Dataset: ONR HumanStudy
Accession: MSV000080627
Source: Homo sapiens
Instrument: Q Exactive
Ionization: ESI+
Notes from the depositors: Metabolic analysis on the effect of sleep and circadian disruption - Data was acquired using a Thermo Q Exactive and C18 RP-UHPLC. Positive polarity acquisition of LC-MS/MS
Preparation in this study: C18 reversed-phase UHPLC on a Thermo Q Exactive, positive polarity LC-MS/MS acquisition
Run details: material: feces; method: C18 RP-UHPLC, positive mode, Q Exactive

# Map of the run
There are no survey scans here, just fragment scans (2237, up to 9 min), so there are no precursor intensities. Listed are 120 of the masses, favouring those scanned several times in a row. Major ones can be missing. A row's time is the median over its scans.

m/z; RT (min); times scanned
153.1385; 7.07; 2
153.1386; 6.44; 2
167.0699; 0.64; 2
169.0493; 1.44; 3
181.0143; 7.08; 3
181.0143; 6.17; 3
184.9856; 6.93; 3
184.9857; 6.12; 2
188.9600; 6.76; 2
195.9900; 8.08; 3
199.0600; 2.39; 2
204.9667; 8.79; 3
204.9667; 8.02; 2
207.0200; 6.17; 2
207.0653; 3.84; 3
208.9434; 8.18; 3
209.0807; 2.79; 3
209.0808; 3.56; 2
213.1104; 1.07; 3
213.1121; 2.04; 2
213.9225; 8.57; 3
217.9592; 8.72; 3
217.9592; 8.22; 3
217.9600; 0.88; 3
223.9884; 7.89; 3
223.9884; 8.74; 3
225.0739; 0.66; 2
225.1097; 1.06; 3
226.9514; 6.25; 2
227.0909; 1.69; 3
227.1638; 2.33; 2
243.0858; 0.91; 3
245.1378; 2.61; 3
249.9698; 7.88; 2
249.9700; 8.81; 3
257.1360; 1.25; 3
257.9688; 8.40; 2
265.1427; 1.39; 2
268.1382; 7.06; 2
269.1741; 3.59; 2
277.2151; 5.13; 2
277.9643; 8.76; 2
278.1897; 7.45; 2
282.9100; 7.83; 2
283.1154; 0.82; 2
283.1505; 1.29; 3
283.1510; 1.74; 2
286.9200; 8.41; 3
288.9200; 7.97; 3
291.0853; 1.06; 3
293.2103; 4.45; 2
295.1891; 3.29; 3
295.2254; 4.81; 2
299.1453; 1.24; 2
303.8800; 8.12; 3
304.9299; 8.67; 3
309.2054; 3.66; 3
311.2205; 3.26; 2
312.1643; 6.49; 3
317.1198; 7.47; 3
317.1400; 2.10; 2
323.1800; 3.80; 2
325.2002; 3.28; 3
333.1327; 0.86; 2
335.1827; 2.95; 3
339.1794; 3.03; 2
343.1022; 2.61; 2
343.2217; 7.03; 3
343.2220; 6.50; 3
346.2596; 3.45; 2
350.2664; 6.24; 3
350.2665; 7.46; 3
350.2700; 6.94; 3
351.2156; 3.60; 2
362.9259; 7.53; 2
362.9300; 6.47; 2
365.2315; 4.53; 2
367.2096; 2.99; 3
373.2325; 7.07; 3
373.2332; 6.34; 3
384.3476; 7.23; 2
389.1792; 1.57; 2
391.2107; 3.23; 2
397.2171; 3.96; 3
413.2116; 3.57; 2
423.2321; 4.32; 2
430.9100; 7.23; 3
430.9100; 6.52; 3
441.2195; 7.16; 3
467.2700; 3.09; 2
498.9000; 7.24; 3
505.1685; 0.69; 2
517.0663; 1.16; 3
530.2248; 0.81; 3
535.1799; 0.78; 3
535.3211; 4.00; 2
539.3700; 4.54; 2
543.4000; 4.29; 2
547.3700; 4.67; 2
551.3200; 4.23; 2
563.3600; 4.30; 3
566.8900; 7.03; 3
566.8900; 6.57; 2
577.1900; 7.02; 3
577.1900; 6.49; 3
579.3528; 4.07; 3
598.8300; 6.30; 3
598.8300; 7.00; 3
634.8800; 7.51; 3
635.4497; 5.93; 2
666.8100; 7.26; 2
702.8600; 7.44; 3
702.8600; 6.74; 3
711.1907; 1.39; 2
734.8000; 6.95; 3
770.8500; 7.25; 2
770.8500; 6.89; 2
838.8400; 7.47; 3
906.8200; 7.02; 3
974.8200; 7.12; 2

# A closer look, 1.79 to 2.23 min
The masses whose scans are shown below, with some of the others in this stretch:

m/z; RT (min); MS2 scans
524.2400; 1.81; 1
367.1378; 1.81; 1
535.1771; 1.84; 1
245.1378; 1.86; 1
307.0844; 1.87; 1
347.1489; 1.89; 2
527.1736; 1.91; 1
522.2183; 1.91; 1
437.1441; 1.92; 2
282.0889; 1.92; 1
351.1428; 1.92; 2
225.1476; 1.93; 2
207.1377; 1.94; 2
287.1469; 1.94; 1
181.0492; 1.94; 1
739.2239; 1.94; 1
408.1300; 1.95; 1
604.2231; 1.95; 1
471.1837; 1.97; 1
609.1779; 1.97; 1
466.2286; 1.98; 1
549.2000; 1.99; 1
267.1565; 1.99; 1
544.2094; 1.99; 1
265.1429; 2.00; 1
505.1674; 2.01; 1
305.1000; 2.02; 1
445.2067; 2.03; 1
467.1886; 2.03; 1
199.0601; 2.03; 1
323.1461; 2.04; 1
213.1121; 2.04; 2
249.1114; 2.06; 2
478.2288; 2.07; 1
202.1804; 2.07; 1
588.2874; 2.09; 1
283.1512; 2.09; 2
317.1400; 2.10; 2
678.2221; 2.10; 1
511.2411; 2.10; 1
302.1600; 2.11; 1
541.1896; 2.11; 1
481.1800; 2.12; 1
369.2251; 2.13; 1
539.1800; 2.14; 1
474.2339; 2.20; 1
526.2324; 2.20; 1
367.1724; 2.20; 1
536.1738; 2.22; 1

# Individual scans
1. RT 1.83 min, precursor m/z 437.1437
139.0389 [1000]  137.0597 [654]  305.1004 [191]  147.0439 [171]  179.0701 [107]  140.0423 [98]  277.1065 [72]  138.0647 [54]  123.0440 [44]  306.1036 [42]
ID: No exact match. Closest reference: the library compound, OCC1OC(Oc2cc(O)c3c(c2)OC(c2ccc(O)c(O)c2)C(O)C3)C(O)C1O ([M+H]+ 423.1286), shifted by +14.0157 (+CH2). (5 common, 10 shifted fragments) Formula C21H24O10, [M+H]+. Reads as one more CH2 (methylated form or homolog). Treat the relationship as a lead only.
Peak formulas, by exact mass:
305.1004 C16H17O6+
179.0701 C10H11O3+
147.0439 C9H7O2+
139.0389 C7H7O3+
137.0597 C8H9O2+
123.0440 C7H7O2+

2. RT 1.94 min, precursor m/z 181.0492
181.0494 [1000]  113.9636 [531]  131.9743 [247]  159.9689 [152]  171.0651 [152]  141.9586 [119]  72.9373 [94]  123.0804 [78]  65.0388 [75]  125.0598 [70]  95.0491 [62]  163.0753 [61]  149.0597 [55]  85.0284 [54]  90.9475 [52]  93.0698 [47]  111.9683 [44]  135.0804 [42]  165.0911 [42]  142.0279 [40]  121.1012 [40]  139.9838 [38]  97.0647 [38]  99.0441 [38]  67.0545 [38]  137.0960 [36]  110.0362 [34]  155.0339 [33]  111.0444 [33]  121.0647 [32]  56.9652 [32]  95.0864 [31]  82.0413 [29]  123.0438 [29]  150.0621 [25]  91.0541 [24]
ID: Ion formula C9H9O4+; adduct and structure open. May be an in-source fragment. Some main peaks are unassigned, so the spectrum may be mixed.

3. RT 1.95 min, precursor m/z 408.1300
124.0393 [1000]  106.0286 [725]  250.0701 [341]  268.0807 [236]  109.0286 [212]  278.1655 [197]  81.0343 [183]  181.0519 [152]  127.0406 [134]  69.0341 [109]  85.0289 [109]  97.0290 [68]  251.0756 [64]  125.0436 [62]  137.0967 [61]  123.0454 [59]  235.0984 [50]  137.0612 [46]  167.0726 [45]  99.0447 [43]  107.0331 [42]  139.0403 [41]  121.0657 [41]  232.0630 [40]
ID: Ion C19H22NO9+, likely [M+H]+ of C19H21NO9; structure open. (p = 0.94). Class: Organooxygen compounds.
Candidates for C19H21NO9 [M+H]+, with the chance of each:
COc1cc(O)ccc1OC1OC(COC(=O)c2cccnc2)C(O)C(O)C1O (in silico) (0.07)
COc1cc(OC2OC(COC(=O)c3cccnc3)C(O)C(O)C2O)ccc1O (in silico) (0.03)
something else (0.90)
Peak formulas, by exact mass:
268.0807 C12H14NO6+
250.0701 C12H12NO5+
139.0403 C7H7O3+
137.0967 C9H13O+
137.0612 C8H9O2+
124.0393 C6H6NO2+
123.0454 C7H7O2+
121.0657 C8H9O+
109.0286 C6H5O2+
106.0286 C6H4NO+
99.0447 C5H7O2+
97.0290 C5H5O2+
85.0289 C4H5O2+
81.0343 C5H5O+
69.0341 C4H5O+

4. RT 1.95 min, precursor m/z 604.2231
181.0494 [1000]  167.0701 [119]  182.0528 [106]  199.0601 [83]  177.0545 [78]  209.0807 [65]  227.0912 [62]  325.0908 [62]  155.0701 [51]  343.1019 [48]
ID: Ion C26H38NO15+, likely [M+NH4]+ of C26H34O15; structure open. (p = 1.00). Class: Tannins.
Candidates for C26H34O15 [M+NH4]+, with the chance of each:
COc1cc(C(=O)OCC2OC(OC(CO)C(O)c3cc(OC)c(O)c(OC)c3)C(O)C(O)C2O)cc(OC)c1O (0.45)
COc1cc(C(=O)OCC2OC(Oc3c(OC)cc(C(O)C(O)CO)cc3OC)C(O)C(O)C2O)cc(OC)c1O (in silico) (0.10)
something else (0.45)
Peak formulas, by exact mass:
343.1019 C15H19O9+
325.0908 C15H17O8+
227.0912 C11H15O5+
209.0807 C11H13O4+
199.0601 C9H11O5+
181.0494 C9H9O4+
177.0545 C10H9O3+
167.0701 C9H11O3+
155.0701 C8H11O3+

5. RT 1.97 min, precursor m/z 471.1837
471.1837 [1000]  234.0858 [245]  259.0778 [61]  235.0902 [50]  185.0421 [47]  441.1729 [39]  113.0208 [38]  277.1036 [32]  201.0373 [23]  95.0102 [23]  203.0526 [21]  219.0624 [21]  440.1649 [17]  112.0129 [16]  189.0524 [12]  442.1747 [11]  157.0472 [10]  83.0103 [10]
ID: Ion C20H32NaO11+, likely [M+Na]+ of C20H32O11; structure open. (p = 1.00). Class: Benzene and substituted derivatives.
Candidates for C20H32O11 [M+Na]+, with the chance of each:
COc1cc(CCCO)cc(OC)c1OC(CO)COC1OC(CO)C(O)C(O)C1O (in silico) (0.19)
COc1cc(OC(CO)COC2OC(CO)C(O)C(O)C2O)c(OC)cc1CCCO (0.13)
something else (0.68)
Peak formulas, by exact mass:
471.1837 C20H32NaO11+ (precursor)
441.1729 C19H30NaO10+
277.1036 C13H18NaO5+
219.0624 C10H12NaO4+
203.0526 C6H12NaO6+
189.0524 C9H10NaO3+
185.0421 C6H10NaO5+
157.0472 C5H10NaO4+
113.0208 C3H6NaO3+
95.0102 C3H4NaO2+
83.0103 C2H4NaO2+

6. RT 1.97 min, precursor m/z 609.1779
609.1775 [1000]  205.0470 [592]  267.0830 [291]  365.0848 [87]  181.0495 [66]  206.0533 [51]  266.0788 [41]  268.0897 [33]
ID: Appears at about the same time as scan 4, and together they fit one molecule, C26H34O15, as [M+NH4]+ there and [M+Na]+ here. The ion is then C26H34NaO15+.
Candidates for C26H34O15 [M+Na]+, with the chance of each:
COc1cc(C(=O)OCC2OC(OC(CO)C(O)c3cc(OC)c(O)c(OC)c3)C(O)C(O)C2O)cc(OC)c1O (0.31)
COc1cc(C(=O)OCC2OC(Oc3c(OC)cc(C(O)C(O)CO)cc3OC)C(O)C(O)C2O)cc(OC)c1O (in silico) (0.11)
something else (0.58)
Peak formulas, by exact mass:
609.1775 C26H34NaO15+ (precursor)
205.0470 C9H10NaO4+
181.0495 C9H9O4+

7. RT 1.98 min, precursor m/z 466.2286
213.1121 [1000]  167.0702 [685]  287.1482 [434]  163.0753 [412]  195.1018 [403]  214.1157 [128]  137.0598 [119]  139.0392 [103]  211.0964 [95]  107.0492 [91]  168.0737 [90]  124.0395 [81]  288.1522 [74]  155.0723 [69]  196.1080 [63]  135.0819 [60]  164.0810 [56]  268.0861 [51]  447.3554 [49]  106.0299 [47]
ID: Comes out with scan 5, and together they fit one molecule, C20H32O11, as [M+Na]+ there and [M+NH4]+ here. The ion is then C20H36NO11+.
Candidates for C20H32O11 [M+NH4]+, with the chance of each:
COc1cc(CCCO)cc(OC)c1OC(CO)COC1OC(CO)C(O)C(O)C1O (in silico) (0.14)
COc1cc(OC(CO)COC2OC(CO)C(O)C(O)C2O)c(OC)cc1CCCO (0.06)
something else (0.80)
Peak formulas, by exact mass:
287.1482 C14H23O6+
213.1121 C11H17O4+
211.0964 C11H15O4+
195.1018 C11H15O3+
167.0702 C9H11O3+
163.0753 C10H11O2+
139.0392 C7H7O3+
137.0598 C8H9O2+
135.0819 C9H11O+
107.0492 C7H7O+

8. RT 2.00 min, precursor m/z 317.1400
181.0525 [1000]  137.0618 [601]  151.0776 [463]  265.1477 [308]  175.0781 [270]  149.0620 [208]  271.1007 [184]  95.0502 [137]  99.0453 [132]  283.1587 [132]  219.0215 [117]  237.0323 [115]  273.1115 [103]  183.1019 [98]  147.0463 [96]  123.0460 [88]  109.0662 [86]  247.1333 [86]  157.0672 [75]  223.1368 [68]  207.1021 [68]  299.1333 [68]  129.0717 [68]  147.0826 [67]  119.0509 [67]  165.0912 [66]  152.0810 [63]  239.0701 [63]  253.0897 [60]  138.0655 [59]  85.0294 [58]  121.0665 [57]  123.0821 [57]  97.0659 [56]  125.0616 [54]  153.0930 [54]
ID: Best ion formula, uncertain: C18H21O5+. This scan alone may not settle the call. Some main peaks are unassigned, so the spectrum may be mixed.

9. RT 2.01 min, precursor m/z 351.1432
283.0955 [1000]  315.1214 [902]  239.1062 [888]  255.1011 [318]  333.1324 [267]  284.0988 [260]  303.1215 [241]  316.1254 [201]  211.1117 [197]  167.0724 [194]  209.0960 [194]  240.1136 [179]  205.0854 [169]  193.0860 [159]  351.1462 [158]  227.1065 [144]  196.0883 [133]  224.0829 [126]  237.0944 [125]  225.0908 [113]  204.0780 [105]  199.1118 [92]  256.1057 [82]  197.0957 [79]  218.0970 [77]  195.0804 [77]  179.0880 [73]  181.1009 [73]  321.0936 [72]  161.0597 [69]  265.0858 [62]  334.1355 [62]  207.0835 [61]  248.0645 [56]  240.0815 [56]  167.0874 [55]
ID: Neutral losses: H2O to 333.1324, 2 H2O to 315.1214, C6H10O4 to 205.0854. No confident formula. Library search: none.

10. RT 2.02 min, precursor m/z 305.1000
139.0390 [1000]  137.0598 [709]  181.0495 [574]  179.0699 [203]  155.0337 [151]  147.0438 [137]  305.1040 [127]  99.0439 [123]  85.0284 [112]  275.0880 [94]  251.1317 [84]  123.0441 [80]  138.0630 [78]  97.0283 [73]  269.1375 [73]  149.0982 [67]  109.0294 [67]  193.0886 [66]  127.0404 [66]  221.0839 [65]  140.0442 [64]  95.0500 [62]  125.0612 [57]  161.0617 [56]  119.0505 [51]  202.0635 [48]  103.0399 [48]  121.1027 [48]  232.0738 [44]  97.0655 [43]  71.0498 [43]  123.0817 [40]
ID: Ion C16H17O6+, likely [M+H]+ of C16H16O6; structure open. (p = 0.92).
Peak formulas, by exact mass:
305.1040 C16H17O6+ (precursor)
181.0495 C9H9O4+
179.0699 C10H11O3+
155.0337 C7H7O4+
147.0438 C9H7O2+
139.0390 C7H7O3+
137.0598 C8H9O2+
127.0404 C6H7O3+
125.0612 C7H9O2+
123.0441 C7H7O2+
121.1027 C9H13+
119.0505 C8H7O+
109.0294 C6H5O2+
103.0399 C4H7O3+
99.0439 C5H7O2+
97.0655 C6H9O+
97.0283 C5H5O2+
95.0500 C6H7O+
85.0284 C4H5O2+
71.0498 C4H7O+

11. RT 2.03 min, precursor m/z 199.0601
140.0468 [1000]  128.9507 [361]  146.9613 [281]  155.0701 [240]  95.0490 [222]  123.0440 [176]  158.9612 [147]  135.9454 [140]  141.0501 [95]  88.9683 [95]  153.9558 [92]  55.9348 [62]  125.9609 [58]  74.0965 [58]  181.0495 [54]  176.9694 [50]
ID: [M+H]+ of C9H10O5; a weak lead is Syringic acid, COc1cc(C(=O)O)cc(OC)c1O or something close to it. (p = 0.54). Class: Benzene and substituted derivatives.
Candidates for C9H10O5 [M+H]+, with the chance of each:
Syringic acid, COc1cc(C(=O)O)cc(OC)c1O (0.42)
3-Hydroxy-4,5-dimethoxybenzoic acid, COc1cc(C(=O)O)cc(O)c1OC (0.18)
something else (0.40)
Peak formulas, by exact mass:
181.0495 C9H9O4+
155.0701 C8H11O3+
123.0440 C7H7O2+
95.0490 C6H7O+

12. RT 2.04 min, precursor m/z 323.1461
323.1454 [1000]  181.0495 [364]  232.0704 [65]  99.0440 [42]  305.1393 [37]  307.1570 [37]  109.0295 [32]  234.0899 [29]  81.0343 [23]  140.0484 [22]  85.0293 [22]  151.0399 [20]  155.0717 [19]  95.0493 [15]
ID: Best ion formula, uncertain: C15H24NaO6+. (p = 0.63).
Peak formulas, by exact mass:
323.1454 C15H24NaO6+ (precursor)
181.0495 C9H9O4+
155.0717 C8H11O3+
151.0399 C8H7O3+
109.0295 C6H5O2+
99.0440 C5H7O2+
95.0493 C6H7O+
85.0293 C4H5O2+
81.0343 C5H5O+

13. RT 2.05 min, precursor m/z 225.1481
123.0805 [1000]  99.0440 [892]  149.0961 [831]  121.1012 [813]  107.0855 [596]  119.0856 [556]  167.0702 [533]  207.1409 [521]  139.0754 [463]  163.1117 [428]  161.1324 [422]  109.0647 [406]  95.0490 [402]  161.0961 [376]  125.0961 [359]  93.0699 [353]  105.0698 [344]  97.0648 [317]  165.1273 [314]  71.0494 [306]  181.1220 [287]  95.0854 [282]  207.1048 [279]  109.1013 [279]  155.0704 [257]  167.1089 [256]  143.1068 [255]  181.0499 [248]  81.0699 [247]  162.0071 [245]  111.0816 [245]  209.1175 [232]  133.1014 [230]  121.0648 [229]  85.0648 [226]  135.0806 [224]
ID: Ion C13H21O3+, likely [M+H]+ of C13H20O3; structure open. (p = 0.80).
Peak formulas, by exact mass:
209.1175 C12H17O3+
181.1220 C11H17O2+
167.0702 C9H11O3+
165.1273 C11H17O+
163.1117 C11H15O+
161.1324 C12H17+
161.0961 C11H13O+
155.0704 C8H11O3+
149.0961 C10H13O+
143.1068 C8H15O2+
139.0754 C8H11O2+
135.0806 C9H11O+
133.1014 C10H13+
121.1012 C9H13+
121.0648 C8H9O+
119.0856 C9H11+
111.0816 C7H11O+
109.1013 C8H13+
109.0647 C7H9O+
107.0855 C8H11+
105.0698 C8H9+
99.0440 C5H7O2+
97.0648 C6H9O+
95.0854 C7H11+
95.0490 C6H7O+
93.0699 C7H9+
85.0648 C5H9O+
81.0699 C6H9+
71.0494 C4H7O+

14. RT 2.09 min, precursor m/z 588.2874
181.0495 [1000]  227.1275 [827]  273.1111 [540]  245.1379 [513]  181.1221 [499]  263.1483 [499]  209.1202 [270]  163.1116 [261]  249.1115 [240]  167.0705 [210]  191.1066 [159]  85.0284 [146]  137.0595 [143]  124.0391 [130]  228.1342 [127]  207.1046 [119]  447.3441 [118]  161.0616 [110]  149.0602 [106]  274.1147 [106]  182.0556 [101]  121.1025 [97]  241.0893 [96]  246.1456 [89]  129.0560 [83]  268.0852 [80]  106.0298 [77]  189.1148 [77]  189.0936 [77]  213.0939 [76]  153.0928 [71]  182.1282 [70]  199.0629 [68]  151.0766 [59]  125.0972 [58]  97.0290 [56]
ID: Ion formula C24H46NO15+; adduct and structure open. This scan alone may not settle the call. (p = 0.91).
Peak formulas, by exact mass:
273.1111 C16H17O4+
263.1483 C12H23O6+
249.1115 C14H17O4+
245.1379 C12H21O5+
227.1275 C12H19O4+
191.1066 C12H15O2+
181.1221 C11H17O2+
181.0495 C9H9O4+
167.0705 C9H11O3+
163.1116 C11H15O+
151.0766 C9H11O2+
149.0602 C9H9O2+
137.0595 C8H9O2+
129.0560 C6H9O3+
121.1025 C9H13+
97.0290 C5H5O2+
85.0284 C4H5O2+

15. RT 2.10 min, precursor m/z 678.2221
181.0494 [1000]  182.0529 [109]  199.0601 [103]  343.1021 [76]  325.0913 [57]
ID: Ion C28H40NO18+, likely [M+NH4]+ of C28H36O18; structure open. (p = 0.98). Class: Tannins.
Peak formulas, by exact mass:
343.1021 C15H19O9+
325.0913 C15H17O8+
199.0601 C9H11O5+
181.0494 C9H9O4+

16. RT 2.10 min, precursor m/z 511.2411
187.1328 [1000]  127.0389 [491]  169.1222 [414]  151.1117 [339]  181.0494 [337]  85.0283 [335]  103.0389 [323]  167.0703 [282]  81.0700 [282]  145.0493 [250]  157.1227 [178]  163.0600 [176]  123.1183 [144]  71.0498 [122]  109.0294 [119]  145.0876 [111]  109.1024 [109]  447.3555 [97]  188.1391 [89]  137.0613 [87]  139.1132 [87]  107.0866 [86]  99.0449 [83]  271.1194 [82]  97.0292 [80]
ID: Best ion formula, uncertain: C22H39O13+. (p = 0.78).
Peak formulas, by exact mass:
271.1194 C13H19O6+
187.1328 C10H19O3+
181.0494 C9H9O4+
169.1222 C10H17O2+
167.0703 C9H11O3+
163.0600 C6H11O5+
157.1227 C9H17O2+
151.1117 C10H15O+
145.0493 C6H9O4+
139.1132 C9H15O+
127.0389 C6H7O3+
123.1183 C9H15+
109.1024 C8H13+
109.0294 C6H5O2+
107.0866 C8H11+
103.0389 C4H7O3+
99.0449 C5H7O2+
97.0292 C5H5O2+
85.0283 C4H5O2+
81.0700 C6H9+
71.0498 C4H7O+

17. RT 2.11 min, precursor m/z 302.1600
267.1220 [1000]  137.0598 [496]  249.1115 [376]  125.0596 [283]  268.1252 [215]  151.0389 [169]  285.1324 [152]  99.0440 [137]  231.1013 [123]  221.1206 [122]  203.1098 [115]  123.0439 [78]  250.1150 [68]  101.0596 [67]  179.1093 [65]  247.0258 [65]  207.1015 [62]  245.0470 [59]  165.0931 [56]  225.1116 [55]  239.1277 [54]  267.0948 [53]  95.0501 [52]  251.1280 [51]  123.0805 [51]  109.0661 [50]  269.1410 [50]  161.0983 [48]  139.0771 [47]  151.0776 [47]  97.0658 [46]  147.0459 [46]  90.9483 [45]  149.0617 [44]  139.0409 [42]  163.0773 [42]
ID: Ion C14H24NO6+, likely [M+NH4]+ of C14H20O6; structure open. (p = 0.98).
Peak formulas, by exact mass:
285.1324 C14H21O6+
267.1220 C14H19O5+
249.1115 C14H17O4+
239.1277 C13H19O4+
231.1013 C14H15O3+
225.1116 C12H17O4+
207.1015 C12H15O3+
151.0389 C8H7O3+
137.0598 C8H9O2+
125.0596 C7H9O2+
123.0439 C7H7O2+
109.0661 C7H9O+
101.0596 C5H9O2+
99.0440 C5H7O2+
97.0658 C6H9O+
95.0501 C6H7O+

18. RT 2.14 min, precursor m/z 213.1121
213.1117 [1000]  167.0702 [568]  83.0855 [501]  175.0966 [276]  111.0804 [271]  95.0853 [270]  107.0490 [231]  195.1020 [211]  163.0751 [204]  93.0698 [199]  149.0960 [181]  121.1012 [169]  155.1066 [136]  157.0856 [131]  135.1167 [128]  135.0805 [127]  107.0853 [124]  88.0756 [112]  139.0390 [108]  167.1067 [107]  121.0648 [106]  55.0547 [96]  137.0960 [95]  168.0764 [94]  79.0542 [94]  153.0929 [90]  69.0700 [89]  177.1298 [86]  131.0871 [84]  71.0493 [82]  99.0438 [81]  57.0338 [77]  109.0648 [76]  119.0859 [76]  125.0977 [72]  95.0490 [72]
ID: Ion C11H17O4+, likely [M+H]+ of C11H16O4; structure open. (p = 0.85).
Peak formulas, by exact mass:
213.1117 C11H17O4+ (precursor)
195.1020 C11H15O3+
175.0966 C8H15O4+
167.1067 C10H15O2+
167.0702 C9H11O3+
163.0751 C10H11O2+
157.0856 C8H13O3+
155.1066 C9H15O2+
149.0960 C10H13O+
139.0390 C7H7O3+
137.0960 C9H13O+
135.1167 C10H15+
135.0805 C9H11O+
121.1012 C9H13+
121.0648 C8H9O+
119.0859 C9H11+
111.0804 C7H11O+
109.0648 C7H9O+
107.0853 C8H11+
107.0490 C7H7O+
99.0438 C5H7O2+
95.0853 C7H11+
95.0490 C6H7O+
93.0698 C7H9+
83.0855 C6H11+
79.0542 C6H7+
71.0493 C4H7O+
69.0700 C5H9+
57.0338 C3H5O+
55.0547 C4H7+

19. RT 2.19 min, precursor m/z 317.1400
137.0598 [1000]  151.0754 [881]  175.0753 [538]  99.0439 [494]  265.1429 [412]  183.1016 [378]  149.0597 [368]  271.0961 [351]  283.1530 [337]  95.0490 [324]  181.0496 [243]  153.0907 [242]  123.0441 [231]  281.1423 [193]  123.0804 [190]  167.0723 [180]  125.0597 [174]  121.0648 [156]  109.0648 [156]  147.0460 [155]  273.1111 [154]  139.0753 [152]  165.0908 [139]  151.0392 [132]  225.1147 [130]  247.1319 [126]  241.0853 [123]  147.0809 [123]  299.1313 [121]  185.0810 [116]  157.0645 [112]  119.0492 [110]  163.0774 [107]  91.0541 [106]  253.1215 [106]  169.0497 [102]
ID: Ion C18H21O5+, likely [M+H]+ of C18H20O5; structure open. (p = 0.79).
Peak formulas, by exact mass:
273.1111 C16H17O4+
271.0961 C16H15O4+
253.1215 C17H17O2+
247.1319 C15H19O3+
241.0853 C15H13O3+
185.0810 C9H13O4+
183.1016 C10H15O3+
181.0496 C9H9O4+
175.0753 C11H11O2+
169.0497 C8H9O4+
165.0908 C10H13O2+
157.0645 C11H9O+
153.0907 C9H13O2+
151.0754 C9H11O2+
151.0392 C8H7O3+
149.0597 C9H9O2+
147.0809 C10H11O+
139.0753 C8H11O2+
137.0598 C8H9O2+
125.0597 C7H9O2+
123.0441 C7H7O2+
121.0648 C8H9O+
119.0492 C8H7O+
109.0648 C7H9O+
99.0439 C5H7O2+
95.0490 C6H7O+
91.0541 C7H7+

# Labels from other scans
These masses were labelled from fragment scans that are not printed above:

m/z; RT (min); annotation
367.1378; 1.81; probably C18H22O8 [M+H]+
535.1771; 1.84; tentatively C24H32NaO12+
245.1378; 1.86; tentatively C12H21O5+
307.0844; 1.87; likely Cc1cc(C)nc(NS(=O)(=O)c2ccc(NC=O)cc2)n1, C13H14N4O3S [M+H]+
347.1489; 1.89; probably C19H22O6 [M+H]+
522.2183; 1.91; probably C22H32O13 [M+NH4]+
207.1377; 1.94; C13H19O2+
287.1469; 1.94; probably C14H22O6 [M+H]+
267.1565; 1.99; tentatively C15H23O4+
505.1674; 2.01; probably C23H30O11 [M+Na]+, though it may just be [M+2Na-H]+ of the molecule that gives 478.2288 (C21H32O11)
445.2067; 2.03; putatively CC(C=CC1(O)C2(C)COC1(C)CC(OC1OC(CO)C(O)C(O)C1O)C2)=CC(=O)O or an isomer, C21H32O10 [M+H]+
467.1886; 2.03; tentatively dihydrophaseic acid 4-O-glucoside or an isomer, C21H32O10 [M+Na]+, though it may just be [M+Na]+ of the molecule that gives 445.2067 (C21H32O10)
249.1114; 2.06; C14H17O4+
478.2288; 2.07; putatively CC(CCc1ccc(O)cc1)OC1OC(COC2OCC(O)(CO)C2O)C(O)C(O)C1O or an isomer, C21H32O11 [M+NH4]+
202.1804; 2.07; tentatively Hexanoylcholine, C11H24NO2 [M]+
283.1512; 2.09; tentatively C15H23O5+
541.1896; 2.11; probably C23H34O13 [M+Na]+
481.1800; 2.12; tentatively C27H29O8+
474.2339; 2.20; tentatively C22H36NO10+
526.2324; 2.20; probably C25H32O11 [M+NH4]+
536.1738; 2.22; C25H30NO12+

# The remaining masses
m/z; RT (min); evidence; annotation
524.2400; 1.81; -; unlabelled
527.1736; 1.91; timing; probably [M+Na]+ of the molecule that gives 522.2183 (C22H32O13)
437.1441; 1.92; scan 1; probably C21H24O10 [M+H]+
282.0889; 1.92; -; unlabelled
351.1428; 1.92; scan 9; unlabelled
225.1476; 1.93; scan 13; probably C13H20O3 [M+H]+
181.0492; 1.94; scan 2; probably C9H9O4+ (the spectrum may be mixed)
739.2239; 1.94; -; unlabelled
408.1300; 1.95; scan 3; probably C19H21NO9 [M+H]+
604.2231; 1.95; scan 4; probably C26H34O15 [M+NH4]+
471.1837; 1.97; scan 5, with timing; probably [M+Na]+ of the molecule that gives 466.2286 (C20H32O11)
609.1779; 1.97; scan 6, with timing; probably [M+Na]+ of the molecule that gives 604.2231 (C26H34O15)
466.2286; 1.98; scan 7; probably C20H32O11 [M+NH4]+
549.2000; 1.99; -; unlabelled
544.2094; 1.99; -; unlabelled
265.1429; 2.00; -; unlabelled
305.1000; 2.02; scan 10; probably C16H16O6 [M+H]+
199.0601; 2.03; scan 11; tentatively Syringic acid or an isomer, C9H10O5 [M+H]+
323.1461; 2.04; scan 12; tentatively C15H24NaO6+
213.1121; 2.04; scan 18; probably C11H16O4 [M+H]+
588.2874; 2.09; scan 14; probably C24H46NO15+
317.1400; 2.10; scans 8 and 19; probably C18H20O5 [M+H]+
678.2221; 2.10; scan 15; probably C28H36O18 [M+NH4]+
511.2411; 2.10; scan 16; tentatively C22H39O13+
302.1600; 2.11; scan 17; probably C14H20O6 [M+NH4]+
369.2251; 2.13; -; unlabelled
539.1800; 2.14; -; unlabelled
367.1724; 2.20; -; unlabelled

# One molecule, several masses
- At 1.91 min, 2 masses probably come from one molecule, C22H32O13: 522.2183 [M+NH4]+ and 527.1736 [M+Na]+.
- At 1.95 min, 2 masses probably come from one molecule, C26H34O15: 604.2231 [M+NH4]+ and 609.1779 [M+Na]+.
- At 1.98 min, 2 masses probably come from one molecule, C20H32O11: 466.2286 [M+NH4]+ and 471.1837 [M+Na]+.